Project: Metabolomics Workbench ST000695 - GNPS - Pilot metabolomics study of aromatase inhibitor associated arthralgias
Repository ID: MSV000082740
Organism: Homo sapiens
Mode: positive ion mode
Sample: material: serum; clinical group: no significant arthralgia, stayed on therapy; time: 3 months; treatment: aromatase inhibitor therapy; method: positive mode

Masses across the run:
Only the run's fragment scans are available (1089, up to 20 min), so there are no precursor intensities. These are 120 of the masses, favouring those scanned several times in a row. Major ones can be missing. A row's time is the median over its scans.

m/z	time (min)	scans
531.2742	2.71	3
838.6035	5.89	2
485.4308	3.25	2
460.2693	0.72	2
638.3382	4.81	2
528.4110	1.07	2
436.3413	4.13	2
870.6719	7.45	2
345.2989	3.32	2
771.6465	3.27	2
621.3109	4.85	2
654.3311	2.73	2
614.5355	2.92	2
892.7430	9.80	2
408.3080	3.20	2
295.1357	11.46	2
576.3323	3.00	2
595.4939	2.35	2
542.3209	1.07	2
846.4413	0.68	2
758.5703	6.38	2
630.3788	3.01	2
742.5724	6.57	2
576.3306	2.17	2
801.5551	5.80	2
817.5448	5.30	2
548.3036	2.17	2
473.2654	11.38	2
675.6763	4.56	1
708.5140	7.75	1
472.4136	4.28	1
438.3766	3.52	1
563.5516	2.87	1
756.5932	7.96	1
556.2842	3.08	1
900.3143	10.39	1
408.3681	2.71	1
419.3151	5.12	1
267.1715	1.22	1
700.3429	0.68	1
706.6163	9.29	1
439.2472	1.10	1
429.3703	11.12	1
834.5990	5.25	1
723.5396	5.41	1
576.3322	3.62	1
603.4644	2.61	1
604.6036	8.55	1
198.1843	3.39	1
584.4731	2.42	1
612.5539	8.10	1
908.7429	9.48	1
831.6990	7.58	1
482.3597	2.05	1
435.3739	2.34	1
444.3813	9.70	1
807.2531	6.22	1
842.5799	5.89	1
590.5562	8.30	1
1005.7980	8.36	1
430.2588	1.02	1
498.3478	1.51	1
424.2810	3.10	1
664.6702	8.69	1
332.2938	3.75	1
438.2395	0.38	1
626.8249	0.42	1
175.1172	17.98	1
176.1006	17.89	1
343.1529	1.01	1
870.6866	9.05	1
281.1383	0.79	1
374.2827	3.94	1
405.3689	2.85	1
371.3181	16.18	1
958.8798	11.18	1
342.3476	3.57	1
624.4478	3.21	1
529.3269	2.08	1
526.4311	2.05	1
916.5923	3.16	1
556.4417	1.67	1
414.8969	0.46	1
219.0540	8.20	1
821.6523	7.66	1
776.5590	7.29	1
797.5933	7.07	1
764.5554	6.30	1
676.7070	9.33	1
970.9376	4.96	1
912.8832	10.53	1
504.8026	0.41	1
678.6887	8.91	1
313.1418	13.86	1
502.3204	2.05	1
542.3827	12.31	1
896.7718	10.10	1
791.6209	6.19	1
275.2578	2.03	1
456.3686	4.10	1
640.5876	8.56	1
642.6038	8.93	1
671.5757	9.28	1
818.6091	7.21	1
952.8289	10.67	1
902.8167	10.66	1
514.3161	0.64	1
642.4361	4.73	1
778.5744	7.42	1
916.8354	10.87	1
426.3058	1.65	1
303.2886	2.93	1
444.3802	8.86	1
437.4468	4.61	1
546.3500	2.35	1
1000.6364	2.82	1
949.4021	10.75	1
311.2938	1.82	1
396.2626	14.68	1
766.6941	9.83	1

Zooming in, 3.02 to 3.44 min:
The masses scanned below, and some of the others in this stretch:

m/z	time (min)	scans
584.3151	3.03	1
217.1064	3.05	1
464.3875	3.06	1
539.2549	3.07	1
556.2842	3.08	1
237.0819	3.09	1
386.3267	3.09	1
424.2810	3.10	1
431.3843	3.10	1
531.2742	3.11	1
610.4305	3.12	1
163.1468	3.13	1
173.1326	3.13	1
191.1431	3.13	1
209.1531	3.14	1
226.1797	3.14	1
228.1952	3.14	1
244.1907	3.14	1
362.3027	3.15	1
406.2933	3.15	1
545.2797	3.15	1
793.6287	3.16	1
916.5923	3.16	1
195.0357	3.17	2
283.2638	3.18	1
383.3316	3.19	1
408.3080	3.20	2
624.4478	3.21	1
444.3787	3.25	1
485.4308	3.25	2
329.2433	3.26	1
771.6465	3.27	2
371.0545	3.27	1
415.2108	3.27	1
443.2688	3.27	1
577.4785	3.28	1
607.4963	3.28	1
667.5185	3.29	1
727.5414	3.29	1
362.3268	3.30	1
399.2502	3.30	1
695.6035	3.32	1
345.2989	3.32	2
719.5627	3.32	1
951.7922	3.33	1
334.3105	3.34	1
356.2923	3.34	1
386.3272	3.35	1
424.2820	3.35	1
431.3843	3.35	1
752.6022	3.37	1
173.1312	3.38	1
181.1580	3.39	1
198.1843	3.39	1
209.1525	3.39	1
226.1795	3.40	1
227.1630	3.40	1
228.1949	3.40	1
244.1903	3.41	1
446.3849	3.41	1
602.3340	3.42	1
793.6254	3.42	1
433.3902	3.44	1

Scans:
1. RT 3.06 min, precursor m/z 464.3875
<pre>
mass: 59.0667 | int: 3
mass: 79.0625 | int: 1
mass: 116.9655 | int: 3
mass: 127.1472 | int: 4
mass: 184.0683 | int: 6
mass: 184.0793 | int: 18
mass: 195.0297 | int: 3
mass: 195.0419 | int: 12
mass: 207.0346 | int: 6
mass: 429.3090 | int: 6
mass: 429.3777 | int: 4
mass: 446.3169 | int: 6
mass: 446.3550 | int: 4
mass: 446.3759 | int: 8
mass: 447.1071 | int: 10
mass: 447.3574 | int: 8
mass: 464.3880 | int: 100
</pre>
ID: Neutral losses: H2O to 446.3759. Fragments with one fitting formula: 127.1472 C9H19+. No formula scored well. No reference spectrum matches.

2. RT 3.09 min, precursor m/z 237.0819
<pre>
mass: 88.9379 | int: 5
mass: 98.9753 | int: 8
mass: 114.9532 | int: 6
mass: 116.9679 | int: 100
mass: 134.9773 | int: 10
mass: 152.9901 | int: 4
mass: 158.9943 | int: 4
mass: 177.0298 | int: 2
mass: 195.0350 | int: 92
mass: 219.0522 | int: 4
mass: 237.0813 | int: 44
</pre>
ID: Likely inorganic or metal-containing ion. Confidence 0.93.

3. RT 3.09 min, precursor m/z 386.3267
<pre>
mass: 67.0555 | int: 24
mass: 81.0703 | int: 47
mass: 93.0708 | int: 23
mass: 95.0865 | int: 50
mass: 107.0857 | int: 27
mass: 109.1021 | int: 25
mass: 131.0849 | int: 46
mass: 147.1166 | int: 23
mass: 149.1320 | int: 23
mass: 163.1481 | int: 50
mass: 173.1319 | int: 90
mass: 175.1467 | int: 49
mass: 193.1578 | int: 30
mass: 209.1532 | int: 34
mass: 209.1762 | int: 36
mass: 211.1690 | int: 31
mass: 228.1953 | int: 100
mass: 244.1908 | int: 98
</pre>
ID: Tentative composition C22H44NO4+. A better scan would help confirm this. Confidence 0.77.
Peak formulas, by exact mass:
  m/z 67.0555 C5H7+
  m/z 81.0703 C6H9+
  m/z 93.0708 C7H9+
  m/z 95.0865 C7H11+
  m/z 107.0857 C8H11+
  m/z 109.1021 C8H13+
  m/z 131.0849 C10H11+
  m/z 147.1166 C11H15+
  m/z 149.1320 C11H17+
  m/z 163.1481 C12H19+
  m/z 173.1319 C13H17+
  m/z 193.1578 C13H21O+
  m/z 209.1532 C13H21O2+
  m/z 211.1690 C13H23O2+ (loss of C9H21NO2)
  m/z 228.1953 C13H26NO2+ (loss of C9H18O2)
  m/z 244.1908 C13H26NO3+ (loss of C9H18O)

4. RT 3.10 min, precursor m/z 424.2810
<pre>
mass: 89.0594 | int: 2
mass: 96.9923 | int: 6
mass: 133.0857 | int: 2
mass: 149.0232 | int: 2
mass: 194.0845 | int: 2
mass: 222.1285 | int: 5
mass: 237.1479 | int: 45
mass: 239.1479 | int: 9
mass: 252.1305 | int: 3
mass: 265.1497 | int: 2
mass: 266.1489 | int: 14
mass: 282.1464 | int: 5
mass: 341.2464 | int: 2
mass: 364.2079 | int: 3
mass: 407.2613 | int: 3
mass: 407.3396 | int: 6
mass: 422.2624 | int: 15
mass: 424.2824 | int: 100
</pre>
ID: Candidate ion formulas, none certain: C22H38N3O5+ 0.15. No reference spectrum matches.

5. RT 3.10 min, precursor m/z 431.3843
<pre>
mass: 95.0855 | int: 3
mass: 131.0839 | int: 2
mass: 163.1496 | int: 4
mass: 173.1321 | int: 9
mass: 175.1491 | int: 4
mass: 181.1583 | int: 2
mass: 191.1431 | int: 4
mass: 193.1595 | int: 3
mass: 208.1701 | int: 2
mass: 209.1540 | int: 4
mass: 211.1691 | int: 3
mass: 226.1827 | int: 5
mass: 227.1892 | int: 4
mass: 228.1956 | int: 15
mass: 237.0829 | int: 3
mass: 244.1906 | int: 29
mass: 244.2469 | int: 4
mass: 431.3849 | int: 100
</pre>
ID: Fragments with one fitting formula: 163.1496 C12H19+, 95.0855 C7H11+. Candidate ion formulas, none certain: C24H51N2O4+ 0.14. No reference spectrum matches.

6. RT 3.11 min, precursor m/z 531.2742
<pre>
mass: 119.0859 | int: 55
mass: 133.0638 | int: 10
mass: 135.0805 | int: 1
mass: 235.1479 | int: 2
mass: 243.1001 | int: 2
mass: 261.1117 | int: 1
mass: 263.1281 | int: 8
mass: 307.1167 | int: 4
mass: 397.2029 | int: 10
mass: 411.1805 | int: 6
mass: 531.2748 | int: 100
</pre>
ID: Tentative composition C33H39O6+. This ion alone may not settle the call. Confidence 0.82.
Peak formulas, by exact mass:
  m/z 119.0859 C9H11+
  m/z 133.0638 C9H9O+
  m/z 263.1281 C15H19O4+
  m/z 307.1167 C16H19O6+
  m/z 397.2029 C24H29O5+ (loss of C9H10O)
  m/z 411.1805 C24H27O6+ (loss of C9H12)
  m/z 531.2748 C33H39O6+ (precursor)

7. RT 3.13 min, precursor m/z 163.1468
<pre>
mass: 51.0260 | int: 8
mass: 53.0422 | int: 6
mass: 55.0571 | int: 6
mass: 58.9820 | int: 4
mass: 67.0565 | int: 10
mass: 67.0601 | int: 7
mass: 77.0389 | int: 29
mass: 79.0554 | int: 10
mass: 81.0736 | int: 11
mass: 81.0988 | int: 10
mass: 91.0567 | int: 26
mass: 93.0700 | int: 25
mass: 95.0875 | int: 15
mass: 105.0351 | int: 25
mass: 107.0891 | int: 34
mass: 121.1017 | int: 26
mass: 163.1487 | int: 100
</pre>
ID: Tentative composition C12H19+. May be an in-source fragment.

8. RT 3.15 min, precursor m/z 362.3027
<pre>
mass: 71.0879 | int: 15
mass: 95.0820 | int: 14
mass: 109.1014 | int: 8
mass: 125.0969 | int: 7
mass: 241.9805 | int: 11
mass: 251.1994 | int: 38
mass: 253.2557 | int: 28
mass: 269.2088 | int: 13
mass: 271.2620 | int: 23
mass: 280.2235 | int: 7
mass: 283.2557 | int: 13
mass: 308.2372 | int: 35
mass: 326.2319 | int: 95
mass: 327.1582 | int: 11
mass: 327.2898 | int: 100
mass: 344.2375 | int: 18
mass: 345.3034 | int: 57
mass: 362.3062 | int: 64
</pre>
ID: Fragments with one fitting formula: 109.1014 C8H13+. No formula scored well. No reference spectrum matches.

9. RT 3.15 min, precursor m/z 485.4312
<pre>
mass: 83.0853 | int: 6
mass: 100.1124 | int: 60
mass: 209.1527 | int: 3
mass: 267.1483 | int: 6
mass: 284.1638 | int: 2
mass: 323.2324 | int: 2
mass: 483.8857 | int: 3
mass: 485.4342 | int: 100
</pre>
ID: Candidate ion formulas, none certain: C28H57N2O4+ 0.63. The first would be C28H56N2O4 as [M+H]+. If C28H57N2O4+: fragments: 209.1527 C13H21O2+, 100.1124 C6H14N+, 83.0853 C6H11+. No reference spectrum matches.

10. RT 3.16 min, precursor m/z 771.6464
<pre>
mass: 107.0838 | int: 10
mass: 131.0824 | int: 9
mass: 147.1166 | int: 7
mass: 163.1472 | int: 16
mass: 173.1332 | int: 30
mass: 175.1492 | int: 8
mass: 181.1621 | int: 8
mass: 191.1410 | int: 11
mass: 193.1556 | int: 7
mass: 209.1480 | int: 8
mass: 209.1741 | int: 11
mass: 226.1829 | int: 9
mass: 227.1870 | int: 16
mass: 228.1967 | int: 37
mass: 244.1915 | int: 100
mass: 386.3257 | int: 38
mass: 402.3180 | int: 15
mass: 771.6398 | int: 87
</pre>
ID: Fragments with one fitting formula: 173.1332 C13H17+, 147.1166 C11H15+. No formula scored well. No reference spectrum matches.

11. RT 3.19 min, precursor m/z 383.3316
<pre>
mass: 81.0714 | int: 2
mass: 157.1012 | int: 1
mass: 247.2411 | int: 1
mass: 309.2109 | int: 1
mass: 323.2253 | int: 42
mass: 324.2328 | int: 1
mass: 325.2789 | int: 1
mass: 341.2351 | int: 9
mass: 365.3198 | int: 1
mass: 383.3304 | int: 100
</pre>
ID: Tentative composition C27H43O+. The call may need more than this one scan.

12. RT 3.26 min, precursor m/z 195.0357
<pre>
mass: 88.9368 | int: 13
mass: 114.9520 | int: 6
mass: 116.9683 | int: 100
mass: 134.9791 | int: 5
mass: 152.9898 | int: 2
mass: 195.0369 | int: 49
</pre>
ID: Likely inorganic or metal-containing ion. Confidence 0.80.

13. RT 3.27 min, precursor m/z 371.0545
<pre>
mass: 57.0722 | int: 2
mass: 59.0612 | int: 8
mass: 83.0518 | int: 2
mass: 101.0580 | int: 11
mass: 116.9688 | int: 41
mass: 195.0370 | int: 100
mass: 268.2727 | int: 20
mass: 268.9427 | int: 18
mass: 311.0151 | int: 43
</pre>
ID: Likely metal adduct ion. A better scan would help confirm this. Confidence 0.76.

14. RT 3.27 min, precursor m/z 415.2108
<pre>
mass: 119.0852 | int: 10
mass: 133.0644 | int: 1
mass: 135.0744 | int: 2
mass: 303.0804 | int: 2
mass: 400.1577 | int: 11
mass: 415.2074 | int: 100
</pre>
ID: Tentative composition C22H32NaO6+. A better scan would help confirm this.

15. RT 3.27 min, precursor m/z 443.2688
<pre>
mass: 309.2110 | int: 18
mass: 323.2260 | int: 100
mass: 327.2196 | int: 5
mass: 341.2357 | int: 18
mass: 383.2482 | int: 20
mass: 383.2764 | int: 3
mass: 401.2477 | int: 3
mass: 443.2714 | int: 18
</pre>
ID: Neutral losses: C2H4O2 to 383.2482. Candidate ion formulas, none certain: C29H35N2O2+ 0.40. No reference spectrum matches.

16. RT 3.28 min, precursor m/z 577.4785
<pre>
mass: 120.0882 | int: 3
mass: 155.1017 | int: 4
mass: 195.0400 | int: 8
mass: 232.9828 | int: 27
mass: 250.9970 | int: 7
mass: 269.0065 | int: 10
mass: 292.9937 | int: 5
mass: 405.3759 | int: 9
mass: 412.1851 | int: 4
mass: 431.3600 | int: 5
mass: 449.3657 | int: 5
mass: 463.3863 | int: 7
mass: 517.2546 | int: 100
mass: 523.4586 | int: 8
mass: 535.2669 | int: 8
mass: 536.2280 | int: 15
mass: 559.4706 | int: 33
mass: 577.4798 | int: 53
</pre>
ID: Tentative composition C36H65O5+. A better scan would help confirm this. Some main peaks are unassigned, so the spectrum may be mixed.

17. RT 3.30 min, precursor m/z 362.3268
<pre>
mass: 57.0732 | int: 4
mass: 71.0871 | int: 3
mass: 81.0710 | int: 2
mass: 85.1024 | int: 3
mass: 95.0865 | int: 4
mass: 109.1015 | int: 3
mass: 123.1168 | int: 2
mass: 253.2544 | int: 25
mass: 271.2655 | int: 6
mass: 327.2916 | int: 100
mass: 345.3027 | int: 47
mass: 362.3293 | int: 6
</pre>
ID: Probably MG 17:0, C20H40O4, as [M+NH4]+. Confidence 0.83.
Peak formulas, by exact mass:
  m/z 253.2544 C17H33O+
  m/z 271.2655 C17H35O2+ (loss of C3H9NO2)
  m/z 327.2916 C20H39O3+ (loss of H2O + NH3)
  m/z 345.3027 C20H41O4+ (loss of NH3)
  m/z 362.3293 C20H44NO4+ (precursor)

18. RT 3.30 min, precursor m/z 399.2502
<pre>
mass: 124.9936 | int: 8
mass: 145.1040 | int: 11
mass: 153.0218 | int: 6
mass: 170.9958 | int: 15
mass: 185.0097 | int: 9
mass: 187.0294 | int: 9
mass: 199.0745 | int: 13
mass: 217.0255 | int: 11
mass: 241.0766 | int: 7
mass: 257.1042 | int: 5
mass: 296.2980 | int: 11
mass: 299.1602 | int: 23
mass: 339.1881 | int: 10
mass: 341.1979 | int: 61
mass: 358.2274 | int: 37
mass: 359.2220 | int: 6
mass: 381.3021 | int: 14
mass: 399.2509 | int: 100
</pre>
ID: Tentative composition C18H40O7P+. A better scan would help confirm this.

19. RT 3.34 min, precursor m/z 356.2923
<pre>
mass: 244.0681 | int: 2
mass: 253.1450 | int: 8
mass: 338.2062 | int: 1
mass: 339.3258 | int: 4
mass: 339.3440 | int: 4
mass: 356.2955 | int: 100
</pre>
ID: Tentative composition C22H39NNaO+. This ion alone may not settle the call.

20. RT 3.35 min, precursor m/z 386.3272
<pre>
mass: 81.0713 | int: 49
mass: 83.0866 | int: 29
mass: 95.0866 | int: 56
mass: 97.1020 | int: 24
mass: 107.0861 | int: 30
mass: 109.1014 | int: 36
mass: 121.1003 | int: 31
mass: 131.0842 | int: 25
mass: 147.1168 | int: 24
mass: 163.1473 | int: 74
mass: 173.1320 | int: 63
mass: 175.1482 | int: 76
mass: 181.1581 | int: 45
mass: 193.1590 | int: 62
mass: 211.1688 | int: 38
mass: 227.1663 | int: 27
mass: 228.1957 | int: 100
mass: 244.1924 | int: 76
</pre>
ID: Tentative composition C22H44NO4+. A better scan would help confirm this. Confidence 0.72.
Peak formulas, by exact mass:
  m/z 81.0713 C6H9+
  m/z 83.0866 C6H11+
  m/z 95.0866 C7H11+
  m/z 97.1020 C7H13+
  m/z 107.0861 C8H11+
  m/z 109.1014 C8H13+
  m/z 121.1003 C9H13+
  m/z 147.1168 C11H15+
  m/z 163.1473 C12H19+
  m/z 173.1320 C13H17+
  m/z 175.1482 C13H19+
  m/z 181.1581 C12H21O+
  m/z 193.1590 C13H21O+
  m/z 211.1688 C13H23O2+ (loss of C9H21NO2)
  m/z 227.1663 C13H23O3+ (loss of C9H21NO)
  m/z 228.1957 C13H26NO2+ (loss of C9H18O2)
  m/z 244.1924 C13H26NO3+ (loss of C9H18O)

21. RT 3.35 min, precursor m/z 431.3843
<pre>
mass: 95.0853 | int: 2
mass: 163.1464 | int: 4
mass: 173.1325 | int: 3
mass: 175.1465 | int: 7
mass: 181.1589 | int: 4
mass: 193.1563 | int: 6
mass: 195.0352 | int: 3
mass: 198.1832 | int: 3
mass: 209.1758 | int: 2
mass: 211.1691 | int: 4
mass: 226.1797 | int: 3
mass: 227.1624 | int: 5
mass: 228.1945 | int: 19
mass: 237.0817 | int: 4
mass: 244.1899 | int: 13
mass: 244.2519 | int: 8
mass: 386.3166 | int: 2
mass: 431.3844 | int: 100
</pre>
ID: Fragments with one fitting formula: 173.1325 C13H17+. Candidate ion formulas, none certain: C24H51N2O4+ 0.11. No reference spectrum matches.

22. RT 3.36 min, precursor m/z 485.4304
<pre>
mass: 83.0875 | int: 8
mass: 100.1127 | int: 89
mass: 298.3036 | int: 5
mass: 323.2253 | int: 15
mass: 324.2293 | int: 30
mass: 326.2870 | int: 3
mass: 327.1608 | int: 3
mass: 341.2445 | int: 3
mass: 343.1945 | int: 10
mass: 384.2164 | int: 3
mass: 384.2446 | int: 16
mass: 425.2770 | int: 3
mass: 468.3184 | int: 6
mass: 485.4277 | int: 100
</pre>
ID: Fragments with one fitting formula: 100.1127 C6H14N+. Candidate ion formulas, none certain: C28H57N2O4+ 0.09. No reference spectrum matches.

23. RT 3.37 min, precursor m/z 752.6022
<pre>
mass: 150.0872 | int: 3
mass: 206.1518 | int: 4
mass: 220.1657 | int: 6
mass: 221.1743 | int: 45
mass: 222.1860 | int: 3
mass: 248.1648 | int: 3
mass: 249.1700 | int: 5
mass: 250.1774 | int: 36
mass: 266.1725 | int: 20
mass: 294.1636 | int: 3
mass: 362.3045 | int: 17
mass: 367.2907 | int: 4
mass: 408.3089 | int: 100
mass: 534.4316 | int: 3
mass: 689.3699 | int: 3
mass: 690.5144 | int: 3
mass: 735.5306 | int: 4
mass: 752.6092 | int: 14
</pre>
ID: Candidate ion formulas, none certain: C44H82NO8+ 0.59. The first would be C44H81NO8 as [M+H]+. If C44H82NO8+: peaks explained: 362.3045 C23H40NO2+, 249.1700 C12H25O5+, 221.1743 C11H25O4+. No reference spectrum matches.

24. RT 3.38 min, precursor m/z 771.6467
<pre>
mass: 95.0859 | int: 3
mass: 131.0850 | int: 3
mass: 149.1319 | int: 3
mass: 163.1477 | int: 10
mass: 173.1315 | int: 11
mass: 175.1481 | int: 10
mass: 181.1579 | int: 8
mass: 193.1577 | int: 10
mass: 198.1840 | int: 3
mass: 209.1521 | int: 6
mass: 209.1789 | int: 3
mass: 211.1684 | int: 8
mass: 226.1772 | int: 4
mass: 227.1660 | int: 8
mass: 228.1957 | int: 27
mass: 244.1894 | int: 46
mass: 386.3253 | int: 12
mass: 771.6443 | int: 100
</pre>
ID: Fragments with one fitting formula: 95.0859 C7H11+. No formula scored well. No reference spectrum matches.

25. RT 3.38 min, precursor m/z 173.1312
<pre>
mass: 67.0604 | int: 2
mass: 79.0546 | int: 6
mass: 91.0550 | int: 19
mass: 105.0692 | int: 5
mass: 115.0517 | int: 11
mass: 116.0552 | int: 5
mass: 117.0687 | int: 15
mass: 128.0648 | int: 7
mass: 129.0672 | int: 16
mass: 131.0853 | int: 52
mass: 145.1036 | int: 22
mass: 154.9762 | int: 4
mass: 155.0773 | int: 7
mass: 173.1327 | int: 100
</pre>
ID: Tentative composition C13H17+. May be an in-source fragment. Confidence 0.65.
Peak formulas, by exact mass:
  m/z 79.0546 C6H7+ (loss of C7H10)
  m/z 91.0550 C7H7+ (loss of C6H10)
  m/z 105.0692 C8H9+ (loss of C5H8)
  m/z 117.0687 C9H9+ (loss of C4H8)
  m/z 131.0853 C10H11+ (loss of C3H6)
  m/z 173.1327 C13H17+ (precursor)

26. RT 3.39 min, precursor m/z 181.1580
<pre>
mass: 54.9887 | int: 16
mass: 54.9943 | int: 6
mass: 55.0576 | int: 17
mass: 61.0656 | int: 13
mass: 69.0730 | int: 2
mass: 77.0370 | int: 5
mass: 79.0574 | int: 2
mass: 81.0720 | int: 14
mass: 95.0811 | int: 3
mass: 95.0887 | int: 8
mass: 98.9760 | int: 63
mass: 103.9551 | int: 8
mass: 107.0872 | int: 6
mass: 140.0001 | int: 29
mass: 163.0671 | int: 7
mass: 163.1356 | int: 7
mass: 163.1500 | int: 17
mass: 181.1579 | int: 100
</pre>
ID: Tentative composition C12H21O+. This ion alone may not settle the call. Some main peaks are unassigned, so the spectrum may be mixed.

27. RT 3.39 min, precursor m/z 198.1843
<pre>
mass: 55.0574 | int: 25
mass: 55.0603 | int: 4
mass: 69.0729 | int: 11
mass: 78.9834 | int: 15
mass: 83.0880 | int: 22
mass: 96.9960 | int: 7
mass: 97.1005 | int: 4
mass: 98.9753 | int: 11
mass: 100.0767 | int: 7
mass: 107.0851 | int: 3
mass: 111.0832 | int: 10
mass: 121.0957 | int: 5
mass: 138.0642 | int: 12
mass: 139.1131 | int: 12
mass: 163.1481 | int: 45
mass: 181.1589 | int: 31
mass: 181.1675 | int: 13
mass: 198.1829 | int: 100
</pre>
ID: Neutral losses: NH3 to 181.1589, H2O + NH3 to 163.1481. Fragments with one fitting formula: 100.0767 C5H10NO+, 97.1005 C7H13+. No formula scored well. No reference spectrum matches.

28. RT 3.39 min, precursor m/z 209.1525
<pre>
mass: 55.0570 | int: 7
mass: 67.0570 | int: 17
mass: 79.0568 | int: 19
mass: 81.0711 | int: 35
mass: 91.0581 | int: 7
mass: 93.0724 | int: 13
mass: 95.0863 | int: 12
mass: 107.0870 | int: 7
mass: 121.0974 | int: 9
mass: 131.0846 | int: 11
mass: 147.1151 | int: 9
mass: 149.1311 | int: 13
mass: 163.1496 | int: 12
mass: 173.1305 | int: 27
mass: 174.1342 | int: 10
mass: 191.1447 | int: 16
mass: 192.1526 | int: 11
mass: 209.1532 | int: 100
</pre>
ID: Tentative composition C13H21O2+. This ion alone may not settle the call.

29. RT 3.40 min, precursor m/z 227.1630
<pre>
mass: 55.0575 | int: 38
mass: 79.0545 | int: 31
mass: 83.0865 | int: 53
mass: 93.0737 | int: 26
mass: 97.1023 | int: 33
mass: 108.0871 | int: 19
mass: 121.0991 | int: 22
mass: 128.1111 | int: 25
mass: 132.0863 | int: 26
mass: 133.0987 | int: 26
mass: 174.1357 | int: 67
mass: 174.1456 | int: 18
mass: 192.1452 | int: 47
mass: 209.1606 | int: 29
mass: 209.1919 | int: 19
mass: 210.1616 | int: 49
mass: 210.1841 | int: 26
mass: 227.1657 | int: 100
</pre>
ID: Tentative composition C13H23O3+. The call may need more than this one scan.

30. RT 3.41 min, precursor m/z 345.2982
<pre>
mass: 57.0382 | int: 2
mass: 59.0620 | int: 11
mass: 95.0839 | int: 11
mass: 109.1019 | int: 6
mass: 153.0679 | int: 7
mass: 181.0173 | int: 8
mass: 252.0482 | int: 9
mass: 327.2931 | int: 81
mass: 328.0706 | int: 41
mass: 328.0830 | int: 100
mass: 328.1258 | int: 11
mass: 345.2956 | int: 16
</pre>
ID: Comes out with scan 17, and together they fit one molecule, C20H40O4, as [M+NH4]+ there and [M+H]+ here. That would make the ion C20H41O4+.

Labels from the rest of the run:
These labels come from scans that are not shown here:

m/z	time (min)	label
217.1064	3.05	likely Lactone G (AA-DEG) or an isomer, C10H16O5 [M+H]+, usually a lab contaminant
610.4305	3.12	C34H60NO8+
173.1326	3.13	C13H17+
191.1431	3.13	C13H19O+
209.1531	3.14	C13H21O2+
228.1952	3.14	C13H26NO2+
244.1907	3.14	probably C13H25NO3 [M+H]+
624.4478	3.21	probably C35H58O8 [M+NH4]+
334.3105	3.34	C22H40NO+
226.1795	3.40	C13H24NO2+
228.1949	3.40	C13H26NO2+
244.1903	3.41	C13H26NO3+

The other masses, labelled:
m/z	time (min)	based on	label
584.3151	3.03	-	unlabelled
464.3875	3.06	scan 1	unlabelled
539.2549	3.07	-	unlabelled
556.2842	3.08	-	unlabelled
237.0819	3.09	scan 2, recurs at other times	probably an inorganic or metal-containing ion (perhaps background, or a peak's tail)
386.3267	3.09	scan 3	tentatively C22H44NO4+
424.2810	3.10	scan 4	unlabelled
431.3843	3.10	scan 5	unlabelled
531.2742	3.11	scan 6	tentatively C33H39O6+
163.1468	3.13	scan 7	tentatively C12H19+
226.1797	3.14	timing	probably [M+H-H2O]+ of the molecule that gives 244.1907 (C13H25NO3)
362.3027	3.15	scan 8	unlabelled
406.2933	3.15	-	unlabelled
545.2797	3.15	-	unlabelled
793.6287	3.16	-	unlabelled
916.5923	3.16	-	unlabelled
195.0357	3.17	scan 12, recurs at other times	probably an inorganic or metal-containing ion (perhaps background, or a peak's tail)
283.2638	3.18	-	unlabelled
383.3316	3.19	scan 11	tentatively C27H43O+
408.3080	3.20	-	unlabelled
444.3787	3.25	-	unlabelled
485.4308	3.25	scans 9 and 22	unlabelled
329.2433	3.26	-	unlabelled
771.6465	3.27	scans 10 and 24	unlabelled
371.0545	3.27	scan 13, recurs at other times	probably a metal adduct ion (perhaps background, or a peak's tail)
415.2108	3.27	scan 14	tentatively C22H32NaO6+
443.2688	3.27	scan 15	unlabelled
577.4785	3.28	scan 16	tentatively C36H65O5+ (the spectrum may be mixed)
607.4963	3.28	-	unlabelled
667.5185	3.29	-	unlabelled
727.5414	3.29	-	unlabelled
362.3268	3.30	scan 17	likely MG 17:0, C20H40O4 [M+NH4]+
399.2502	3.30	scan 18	tentatively C18H40O7P+
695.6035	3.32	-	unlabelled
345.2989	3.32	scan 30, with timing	probably [M+H]+ of the molecule that gives 362.3268 (likely MG 17:0)
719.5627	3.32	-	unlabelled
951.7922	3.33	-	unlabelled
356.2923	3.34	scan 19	tentatively C22H39NNaO+
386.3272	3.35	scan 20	tentatively C22H44NO4+
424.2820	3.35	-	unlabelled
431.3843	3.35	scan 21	unlabelled
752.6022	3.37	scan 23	unlabelled
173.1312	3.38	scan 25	tentatively C13H17+
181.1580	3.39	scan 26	tentatively C12H21O+ (the spectrum may be mixed)
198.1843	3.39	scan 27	unlabelled
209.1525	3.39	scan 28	tentatively C13H21O2+
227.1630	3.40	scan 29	tentatively C13H23O3+
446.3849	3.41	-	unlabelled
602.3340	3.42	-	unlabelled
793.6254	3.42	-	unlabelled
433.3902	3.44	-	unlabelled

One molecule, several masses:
- At 3.14 min, 2 masses probably come from one molecule, C13H25NO3: 244.1907 [M+H]+ and 226.1797 [M+H-H2O]+.
- At 3.30 min, 2 masses probably come from one molecule, likely MG 17:0 (C20H40O4): 362.3268 [M+NH4]+ and 345.2989 [M+H]+.